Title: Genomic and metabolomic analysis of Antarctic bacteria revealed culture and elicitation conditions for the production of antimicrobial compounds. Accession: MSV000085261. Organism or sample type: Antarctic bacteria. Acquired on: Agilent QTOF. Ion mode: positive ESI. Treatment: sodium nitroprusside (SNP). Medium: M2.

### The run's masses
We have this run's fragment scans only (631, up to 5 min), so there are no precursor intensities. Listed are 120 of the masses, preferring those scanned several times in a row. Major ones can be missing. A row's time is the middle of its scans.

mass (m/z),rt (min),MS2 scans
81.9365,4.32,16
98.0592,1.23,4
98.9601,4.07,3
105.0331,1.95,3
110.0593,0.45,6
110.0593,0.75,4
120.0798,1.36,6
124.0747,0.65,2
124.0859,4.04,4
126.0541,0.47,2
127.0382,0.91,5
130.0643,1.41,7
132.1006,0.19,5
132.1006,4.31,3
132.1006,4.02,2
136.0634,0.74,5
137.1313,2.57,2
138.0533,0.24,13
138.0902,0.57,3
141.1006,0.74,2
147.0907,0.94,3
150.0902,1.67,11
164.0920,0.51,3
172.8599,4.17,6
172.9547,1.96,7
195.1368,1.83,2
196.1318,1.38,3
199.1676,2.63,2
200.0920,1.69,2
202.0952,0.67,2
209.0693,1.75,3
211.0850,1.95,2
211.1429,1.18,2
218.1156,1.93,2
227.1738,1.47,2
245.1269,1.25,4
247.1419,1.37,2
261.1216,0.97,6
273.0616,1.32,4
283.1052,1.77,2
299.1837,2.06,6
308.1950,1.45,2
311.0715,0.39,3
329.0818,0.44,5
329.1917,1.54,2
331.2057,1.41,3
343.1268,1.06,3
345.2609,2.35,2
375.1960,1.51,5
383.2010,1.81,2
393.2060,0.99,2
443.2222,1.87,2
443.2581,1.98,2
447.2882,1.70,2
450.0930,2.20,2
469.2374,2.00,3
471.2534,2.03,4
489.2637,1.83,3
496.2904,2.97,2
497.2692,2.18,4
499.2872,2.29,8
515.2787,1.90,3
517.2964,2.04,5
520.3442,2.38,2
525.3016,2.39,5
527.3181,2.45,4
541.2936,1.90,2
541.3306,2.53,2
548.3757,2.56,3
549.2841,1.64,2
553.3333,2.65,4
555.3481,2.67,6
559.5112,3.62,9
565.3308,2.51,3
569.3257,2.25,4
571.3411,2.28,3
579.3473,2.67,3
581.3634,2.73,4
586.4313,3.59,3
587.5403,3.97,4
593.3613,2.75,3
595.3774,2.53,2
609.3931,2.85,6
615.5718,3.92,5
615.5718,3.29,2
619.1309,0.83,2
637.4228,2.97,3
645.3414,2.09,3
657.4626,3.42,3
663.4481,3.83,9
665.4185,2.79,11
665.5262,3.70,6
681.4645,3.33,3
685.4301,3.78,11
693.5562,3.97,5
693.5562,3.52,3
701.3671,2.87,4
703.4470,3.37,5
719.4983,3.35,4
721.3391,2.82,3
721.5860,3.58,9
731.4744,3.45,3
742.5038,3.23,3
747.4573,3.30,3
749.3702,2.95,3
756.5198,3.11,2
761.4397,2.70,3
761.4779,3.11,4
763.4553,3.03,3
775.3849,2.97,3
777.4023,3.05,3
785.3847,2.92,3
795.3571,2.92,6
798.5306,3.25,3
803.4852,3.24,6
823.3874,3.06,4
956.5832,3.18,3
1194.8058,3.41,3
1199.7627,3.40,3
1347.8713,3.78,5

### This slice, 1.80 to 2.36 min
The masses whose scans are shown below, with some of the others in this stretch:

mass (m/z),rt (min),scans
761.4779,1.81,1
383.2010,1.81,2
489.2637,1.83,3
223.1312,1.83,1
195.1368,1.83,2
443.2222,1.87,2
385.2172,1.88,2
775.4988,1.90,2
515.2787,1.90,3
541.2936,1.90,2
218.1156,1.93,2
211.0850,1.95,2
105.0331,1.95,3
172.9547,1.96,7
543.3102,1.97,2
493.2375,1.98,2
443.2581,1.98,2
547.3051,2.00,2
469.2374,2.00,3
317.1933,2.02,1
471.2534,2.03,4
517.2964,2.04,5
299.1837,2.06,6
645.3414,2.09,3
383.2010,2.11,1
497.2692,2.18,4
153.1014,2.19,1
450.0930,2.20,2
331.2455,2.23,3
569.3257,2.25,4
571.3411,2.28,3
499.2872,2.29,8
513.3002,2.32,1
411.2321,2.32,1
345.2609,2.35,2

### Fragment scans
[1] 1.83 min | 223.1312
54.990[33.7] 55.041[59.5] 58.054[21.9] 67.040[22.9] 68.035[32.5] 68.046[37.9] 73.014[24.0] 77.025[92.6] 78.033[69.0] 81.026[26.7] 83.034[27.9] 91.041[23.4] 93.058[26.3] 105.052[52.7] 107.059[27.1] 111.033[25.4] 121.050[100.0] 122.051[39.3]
Best ion formula, uncertain: C11H20NaO3+. Another ion of the same compound would help confirm this. Much of the strong signal is not assigned to this ion.

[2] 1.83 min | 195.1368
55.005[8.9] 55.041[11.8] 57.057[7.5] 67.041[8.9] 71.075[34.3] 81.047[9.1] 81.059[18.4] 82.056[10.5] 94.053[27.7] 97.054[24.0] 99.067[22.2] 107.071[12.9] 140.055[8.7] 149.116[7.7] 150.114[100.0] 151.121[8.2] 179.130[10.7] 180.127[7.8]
Formula: undetermined. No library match.

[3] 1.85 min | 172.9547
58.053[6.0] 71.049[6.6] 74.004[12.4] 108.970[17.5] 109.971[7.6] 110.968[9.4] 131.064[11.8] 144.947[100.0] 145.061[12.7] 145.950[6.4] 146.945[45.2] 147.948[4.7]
Best ion formula, uncertain: C7H3Cl2O+. This scan alone may not settle the call. Much of the strong signal is not assigned to this ion.

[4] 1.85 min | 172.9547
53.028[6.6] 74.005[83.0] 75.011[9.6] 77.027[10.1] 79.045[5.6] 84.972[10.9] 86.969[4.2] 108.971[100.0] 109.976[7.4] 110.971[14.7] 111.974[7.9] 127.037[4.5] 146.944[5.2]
Best ion formula, uncertain: C7H3Cl2O+. This scan alone may not settle the call. Much of the strong signal is not assigned to this ion.

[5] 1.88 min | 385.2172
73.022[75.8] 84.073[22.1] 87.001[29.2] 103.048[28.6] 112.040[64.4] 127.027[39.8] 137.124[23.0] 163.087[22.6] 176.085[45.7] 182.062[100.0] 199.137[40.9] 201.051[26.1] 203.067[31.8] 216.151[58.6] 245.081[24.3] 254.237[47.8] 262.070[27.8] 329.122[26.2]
Small ions: 112.040 C5H6NO2+. Formula: undetermined. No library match.

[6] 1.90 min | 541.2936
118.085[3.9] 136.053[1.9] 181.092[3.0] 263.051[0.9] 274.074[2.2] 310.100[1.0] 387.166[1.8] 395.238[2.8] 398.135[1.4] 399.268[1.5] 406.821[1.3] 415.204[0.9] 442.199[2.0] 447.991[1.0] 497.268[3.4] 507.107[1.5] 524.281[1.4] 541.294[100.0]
Precursor loses C6H10O4 to 395.238. Small ions: 118.085 C5H12NO2+. Formula: undetermined. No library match.

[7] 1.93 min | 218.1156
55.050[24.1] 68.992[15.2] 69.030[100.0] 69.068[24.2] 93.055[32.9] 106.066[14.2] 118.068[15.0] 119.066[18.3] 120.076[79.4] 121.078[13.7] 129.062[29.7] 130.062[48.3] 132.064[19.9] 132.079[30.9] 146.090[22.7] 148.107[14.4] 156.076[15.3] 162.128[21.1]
Best ion formula, uncertain: C13H16NO2+. This scan alone may not settle the call. Much of the strong signal is not assigned to this ion.

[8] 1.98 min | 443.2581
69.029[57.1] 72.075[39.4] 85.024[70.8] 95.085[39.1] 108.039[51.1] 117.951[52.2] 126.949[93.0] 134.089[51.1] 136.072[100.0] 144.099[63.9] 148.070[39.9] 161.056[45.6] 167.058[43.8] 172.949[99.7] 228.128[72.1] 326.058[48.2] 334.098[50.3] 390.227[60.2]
Formula: undetermined. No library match.

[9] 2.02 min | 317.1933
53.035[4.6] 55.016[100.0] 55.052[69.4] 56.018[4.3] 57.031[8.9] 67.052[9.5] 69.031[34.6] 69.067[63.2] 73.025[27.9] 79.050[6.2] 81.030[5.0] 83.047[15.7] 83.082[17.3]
Best ion formula, uncertain: C16H29O6+. This scan alone may not settle the call. Much of the strong signal is not assigned to this ion.

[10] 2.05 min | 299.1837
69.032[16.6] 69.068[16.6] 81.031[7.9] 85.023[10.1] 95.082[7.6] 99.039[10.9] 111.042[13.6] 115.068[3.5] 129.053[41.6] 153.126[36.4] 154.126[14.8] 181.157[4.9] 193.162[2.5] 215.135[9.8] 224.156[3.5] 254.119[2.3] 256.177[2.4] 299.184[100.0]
Composition C16H27O5+; not identified further. This scan alone may not settle the call.

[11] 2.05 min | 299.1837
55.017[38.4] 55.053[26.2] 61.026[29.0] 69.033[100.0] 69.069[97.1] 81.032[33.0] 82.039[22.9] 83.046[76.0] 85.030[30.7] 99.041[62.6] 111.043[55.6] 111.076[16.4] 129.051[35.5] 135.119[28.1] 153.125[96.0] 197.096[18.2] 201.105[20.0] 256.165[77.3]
Best ion formula, uncertain: C16H27O5+.
Annotated peaks: 55.017 C3H3O+; 55.053 C4H7+; 69.033 C4H5O+; 69.069 C5H9+; 81.032 C5H5O+; 111.043 C6H7O2+; 197.096 C14H13O+

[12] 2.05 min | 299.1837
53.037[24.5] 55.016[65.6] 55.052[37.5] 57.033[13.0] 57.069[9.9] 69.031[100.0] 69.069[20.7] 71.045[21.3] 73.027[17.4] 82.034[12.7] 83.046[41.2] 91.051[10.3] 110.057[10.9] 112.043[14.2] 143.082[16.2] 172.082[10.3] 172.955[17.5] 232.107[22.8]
Best ion formula, uncertain: C16H27O5+. Much of the strong signal is not assigned to this ion.

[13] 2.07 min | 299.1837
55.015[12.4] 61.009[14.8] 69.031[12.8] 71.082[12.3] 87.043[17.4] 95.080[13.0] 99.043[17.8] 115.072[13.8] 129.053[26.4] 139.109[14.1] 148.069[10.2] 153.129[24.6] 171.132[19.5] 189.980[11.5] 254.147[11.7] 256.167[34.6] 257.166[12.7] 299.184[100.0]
Best ion formula, uncertain: C16H27O5+. This scan alone may not settle the call.

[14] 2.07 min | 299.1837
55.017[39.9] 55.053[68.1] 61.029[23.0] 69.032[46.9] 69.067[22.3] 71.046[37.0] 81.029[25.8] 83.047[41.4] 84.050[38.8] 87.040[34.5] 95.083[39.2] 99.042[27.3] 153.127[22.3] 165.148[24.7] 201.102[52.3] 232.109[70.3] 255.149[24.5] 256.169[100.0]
Best ion formula, uncertain: C16H27O5+. Much of the strong signal is not assigned to this ion.

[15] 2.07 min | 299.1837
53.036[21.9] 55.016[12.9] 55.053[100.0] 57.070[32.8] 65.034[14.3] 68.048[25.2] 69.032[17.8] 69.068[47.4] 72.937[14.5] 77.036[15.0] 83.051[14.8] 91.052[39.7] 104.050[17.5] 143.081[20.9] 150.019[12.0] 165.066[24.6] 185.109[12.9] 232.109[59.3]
Best ion formula, uncertain: C16H27O5+. This scan alone may not settle the call.

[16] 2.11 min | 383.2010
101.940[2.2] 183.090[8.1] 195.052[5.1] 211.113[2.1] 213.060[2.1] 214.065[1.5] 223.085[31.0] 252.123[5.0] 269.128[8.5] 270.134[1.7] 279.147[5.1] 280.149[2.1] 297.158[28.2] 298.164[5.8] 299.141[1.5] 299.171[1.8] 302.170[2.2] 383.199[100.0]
Composition C18H32NaO7+; not identified further. This scan alone may not settle the call.

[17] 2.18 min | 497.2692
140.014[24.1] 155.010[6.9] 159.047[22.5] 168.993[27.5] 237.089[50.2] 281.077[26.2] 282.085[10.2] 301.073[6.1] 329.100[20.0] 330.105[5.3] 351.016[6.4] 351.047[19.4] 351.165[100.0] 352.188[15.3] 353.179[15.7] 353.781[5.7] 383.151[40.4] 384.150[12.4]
C23H38FN6O3S+ fits the precursor's mass; [M+H]+ of C23H37FN6O3S. Structure not assigned.
Annotated peaks: 159.047 C7H11O2S+; 301.073 C11H14FN4O3S+; 383.151 C17H24FN4O3S+; 384.150 C16H23FN5O3S+

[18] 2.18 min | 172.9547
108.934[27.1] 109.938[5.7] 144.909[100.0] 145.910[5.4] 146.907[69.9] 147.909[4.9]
Reads as inorganic or metal-containing ion.

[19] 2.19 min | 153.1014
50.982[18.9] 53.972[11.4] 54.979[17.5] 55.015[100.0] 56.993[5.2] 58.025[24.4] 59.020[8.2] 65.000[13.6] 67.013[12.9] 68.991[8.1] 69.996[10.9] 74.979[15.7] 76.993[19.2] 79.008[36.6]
Composition C8H13N2O+; not identified further. This scan alone may not settle the call. Much of the strong signal is not assigned to this ion.

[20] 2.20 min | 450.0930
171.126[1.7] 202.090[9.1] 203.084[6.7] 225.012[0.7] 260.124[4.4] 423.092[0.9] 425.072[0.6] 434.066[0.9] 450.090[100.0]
Ion C19H23Cl2N3NaO4+, likely [M+Na]+ of C19H23Cl2N3O4; structure open. Another ion of the same compound would help confirm this.
Annotated peaks: 260.124 C13H19NNaO3+; 434.066 C18H19Cl2N3NaO4+ loss of CH4; 450.090 C19H23Cl2N3NaO4+ precursor

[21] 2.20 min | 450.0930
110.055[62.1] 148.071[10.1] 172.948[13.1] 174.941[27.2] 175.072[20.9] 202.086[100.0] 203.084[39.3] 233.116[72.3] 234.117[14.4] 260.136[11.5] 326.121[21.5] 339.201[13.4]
Ion C19H23Cl2N3NaO4+, likely [M+Na]+ of C19H23Cl2N3O4; structure open. Class: Benzene and substituted derivatives. Another ion of the same compound would help confirm this.
Annotated peaks: 148.071 C4H10N3O3+; 174.941 C3H2Cl2N2NaO+; 202.086 C12H12NO2+

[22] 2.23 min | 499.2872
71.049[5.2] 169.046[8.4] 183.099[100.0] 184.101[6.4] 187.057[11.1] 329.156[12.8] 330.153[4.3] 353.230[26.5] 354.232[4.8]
Tentatively CCCCCCCC(CC(=O)O)OC(=O)CC(CCCCC)OC1OC(C)C(O)C(O)C1O or a related isomer (C24H44O9, [M+Na]+). Class: Fatty Acyls.
Candidates for C24H44O9 [M+Na]+, with the chance of each: CCCCCCCC(CC(=O)O)OC(=O)CC(CCCCC)OC1OC(C)C(O)C(O)C1O, p=0.28; other, p=0.72
Annotated peaks: 71.049 C4H7O+; 169.046 C6H10NaO4+; 187.057 C6H12NaO5+; 353.230 C18H34NaO5+

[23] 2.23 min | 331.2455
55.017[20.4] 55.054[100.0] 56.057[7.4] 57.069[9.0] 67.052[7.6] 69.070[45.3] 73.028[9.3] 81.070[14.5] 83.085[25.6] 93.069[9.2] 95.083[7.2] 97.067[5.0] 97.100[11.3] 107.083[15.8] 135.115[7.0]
Level 3: related to the [M+H]+ ion of Dibutyl nonanedioate, CCCCOC(=O)CCCCCCCC(=O)OCCCC, with +CH2O (+30.0106 Da). Ion C18H35O5+, neutral C18H34O5. Treat the relationship as a lead only.
Annotated peaks: 55.017 C3H3O+; 55.054 C4H7+; 57.069 C4H9+; 69.070 C5H9+; 73.028 C3H5O2+; 81.070 C6H9+; 83.085 C6H11+; 93.069 C7H9+; 97.100 C7H13+

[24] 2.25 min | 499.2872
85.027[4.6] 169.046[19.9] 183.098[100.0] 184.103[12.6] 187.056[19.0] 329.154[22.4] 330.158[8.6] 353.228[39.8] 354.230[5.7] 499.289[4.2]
Tentatively CCCCCCCC(CC(=O)O)OC(=O)CC(CCCCC)OC1OC(C)C(O)C(O)C1O or a related isomer (C24H44O9, [M+Na]+). Class: Fatty Acyls.
Candidates for C24H44O9 [M+Na]+, with the chance of each: CCCCCCCC(CC(=O)O)OC(=O)CC(CCCCC)OC1OC(C)C(O)C(O)C1O, p=0.28; other, p=0.72
Annotated peaks: 169.046 C6H10NaO4+; 183.098 C8H16NaO3+; 187.056 C6H12NaO5+; 329.154 C14H26NaO7+; 353.228 C18H34NaO5+; 499.289 C24H44NaO9+ precursor

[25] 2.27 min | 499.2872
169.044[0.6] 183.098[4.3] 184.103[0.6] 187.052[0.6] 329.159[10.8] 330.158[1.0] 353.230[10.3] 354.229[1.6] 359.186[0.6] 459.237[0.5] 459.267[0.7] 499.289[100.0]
Ion C24H44NaO9+, likely [M+Na]+ of C24H44O9; structure open.
Candidates for C24H44O9 [M+Na]+, with the chance of each: CCCCCCCC(CC(=O)O)OC(=O)CC(CCCCC)OC1OC(C)C(O)C(O)C1O, p=0.36; CCCCCCCC(CC(=O)OC(CCCCC)CC(=O)O)OC1OC(C)C(O)C(O)C1O (in silico), p=0.04; CC1OC(OCCCCCCCC(=O)OCCCCCCCCCC(=O)O)C(O)C(O)C1O (in silico), p=0.03; other, p=0.57
Annotated peaks: 183.098 C8H16NaO3+; 353.230 C18H34NaO5+; 499.289 C24H44NaO9+ precursor

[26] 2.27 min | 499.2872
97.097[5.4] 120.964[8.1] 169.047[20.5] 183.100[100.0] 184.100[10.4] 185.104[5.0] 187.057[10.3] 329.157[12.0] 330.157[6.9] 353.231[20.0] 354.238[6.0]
Tentatively CCCCCCCC(CC(=O)O)OC(=O)CC(CCCCC)OC1OC(C)C(O)C(O)C1O or a related isomer (C24H44O9, [M+Na]+). Class: Fatty Acyls.
Candidates for C24H44O9 [M+Na]+, with the chance of each: CCCCCCCC(CC(=O)O)OC(=O)CC(CCCCC)OC1OC(C)C(O)C(O)C1O, p=0.28; other, p=0.72
Annotated peaks: 169.047 C6H10NaO4+; 187.057 C6H12NaO5+

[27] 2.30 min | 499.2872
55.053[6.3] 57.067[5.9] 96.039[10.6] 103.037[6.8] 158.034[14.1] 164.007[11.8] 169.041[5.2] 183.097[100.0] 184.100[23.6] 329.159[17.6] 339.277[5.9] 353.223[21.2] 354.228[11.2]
Tentatively CCCCCCCC(CC(=O)O)OC(=O)CC(CCCCC)OC1OC(C)C(O)C(O)C1O or a related isomer (C24H44O9, [M+Na]+). Class: Fatty Acyls.
Candidates for C24H44O9 [M+Na]+, with the chance of each: CCCCCCCC(CC(=O)O)OC(=O)CC(CCCCC)OC1OC(C)C(O)C(O)C1O, p=0.28; other, p=0.72
Annotated peaks: 55.053 C4H7+; 103.037 C4H7O3+; 183.097 C8H16NaO3+

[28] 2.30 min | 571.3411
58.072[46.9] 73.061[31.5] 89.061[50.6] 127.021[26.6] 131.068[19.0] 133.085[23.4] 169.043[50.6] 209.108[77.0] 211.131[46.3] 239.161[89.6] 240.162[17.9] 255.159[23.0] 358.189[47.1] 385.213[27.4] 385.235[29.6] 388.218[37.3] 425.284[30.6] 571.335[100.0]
Precursor loses C6H10O4 to 425.284. Small ions: 89.061 C4H9O2+. Often a marker: 89.061 (polyethylene glycol unit); isomers are possible. Formula: undetermined. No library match.

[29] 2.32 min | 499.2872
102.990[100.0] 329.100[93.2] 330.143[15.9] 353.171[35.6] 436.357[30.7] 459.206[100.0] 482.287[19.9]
Composition C24H44NaO9+; not identified further. This scan alone may not settle the call.

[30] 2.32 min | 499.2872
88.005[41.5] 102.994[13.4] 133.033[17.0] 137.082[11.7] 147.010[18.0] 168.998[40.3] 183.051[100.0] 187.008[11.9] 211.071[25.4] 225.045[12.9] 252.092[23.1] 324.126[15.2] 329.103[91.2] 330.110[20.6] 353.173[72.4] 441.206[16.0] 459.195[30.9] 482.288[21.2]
Composition C24H44NaO9+; not identified further. This scan alone may not settle the call.

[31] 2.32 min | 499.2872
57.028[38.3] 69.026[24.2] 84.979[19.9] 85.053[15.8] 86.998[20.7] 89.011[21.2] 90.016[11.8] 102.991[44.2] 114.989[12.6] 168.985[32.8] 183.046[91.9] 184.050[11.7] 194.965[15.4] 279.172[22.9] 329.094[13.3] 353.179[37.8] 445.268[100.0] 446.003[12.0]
Composition C24H44NaO9+; not identified further. This scan alone may not settle the call. Much of the strong signal is not assigned to this ion.

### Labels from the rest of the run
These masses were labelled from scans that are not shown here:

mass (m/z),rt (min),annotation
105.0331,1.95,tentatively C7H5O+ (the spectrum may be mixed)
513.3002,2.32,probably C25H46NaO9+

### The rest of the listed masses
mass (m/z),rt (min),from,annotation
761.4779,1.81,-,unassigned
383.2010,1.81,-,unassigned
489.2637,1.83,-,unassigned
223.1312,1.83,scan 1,tentatively C11H20NaO3+ (the spectrum may be mixed)
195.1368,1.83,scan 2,unassigned
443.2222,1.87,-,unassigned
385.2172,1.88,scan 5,unassigned
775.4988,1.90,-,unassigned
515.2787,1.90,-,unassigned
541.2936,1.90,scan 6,unassigned
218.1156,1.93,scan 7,tentatively C13H16NO2+ (the spectrum may be mixed)
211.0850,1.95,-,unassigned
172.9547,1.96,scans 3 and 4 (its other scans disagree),tentatively C7H3Cl2O+ (the spectrum may be mixed)
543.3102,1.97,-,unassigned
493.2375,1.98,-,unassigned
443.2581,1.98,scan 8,unassigned
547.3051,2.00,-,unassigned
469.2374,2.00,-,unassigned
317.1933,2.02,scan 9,tentatively C16H29O6+ (the spectrum may be mixed)
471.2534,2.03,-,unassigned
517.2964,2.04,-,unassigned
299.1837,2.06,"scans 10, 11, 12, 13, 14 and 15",probably C16H27O5+
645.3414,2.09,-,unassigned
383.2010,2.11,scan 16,probably C18H32NaO7+
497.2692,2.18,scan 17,probably C23H37FN6O3S [M+H]+
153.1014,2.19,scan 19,probably C8H13N2O+ (the spectrum may be mixed)
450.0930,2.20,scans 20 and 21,probably C19H23Cl2N3O4 [M+Na]+
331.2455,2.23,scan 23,probably C18H34O5 [M+H]+
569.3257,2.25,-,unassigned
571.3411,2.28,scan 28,unassigned
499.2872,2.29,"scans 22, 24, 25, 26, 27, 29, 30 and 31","tentatively CCCCCCCC(CC(=O)O)OC(=O)CC(CCCCC)OC1OC(C)C(O)C(O)C1O or an isomer, C24H44O9 [M+Na]+"
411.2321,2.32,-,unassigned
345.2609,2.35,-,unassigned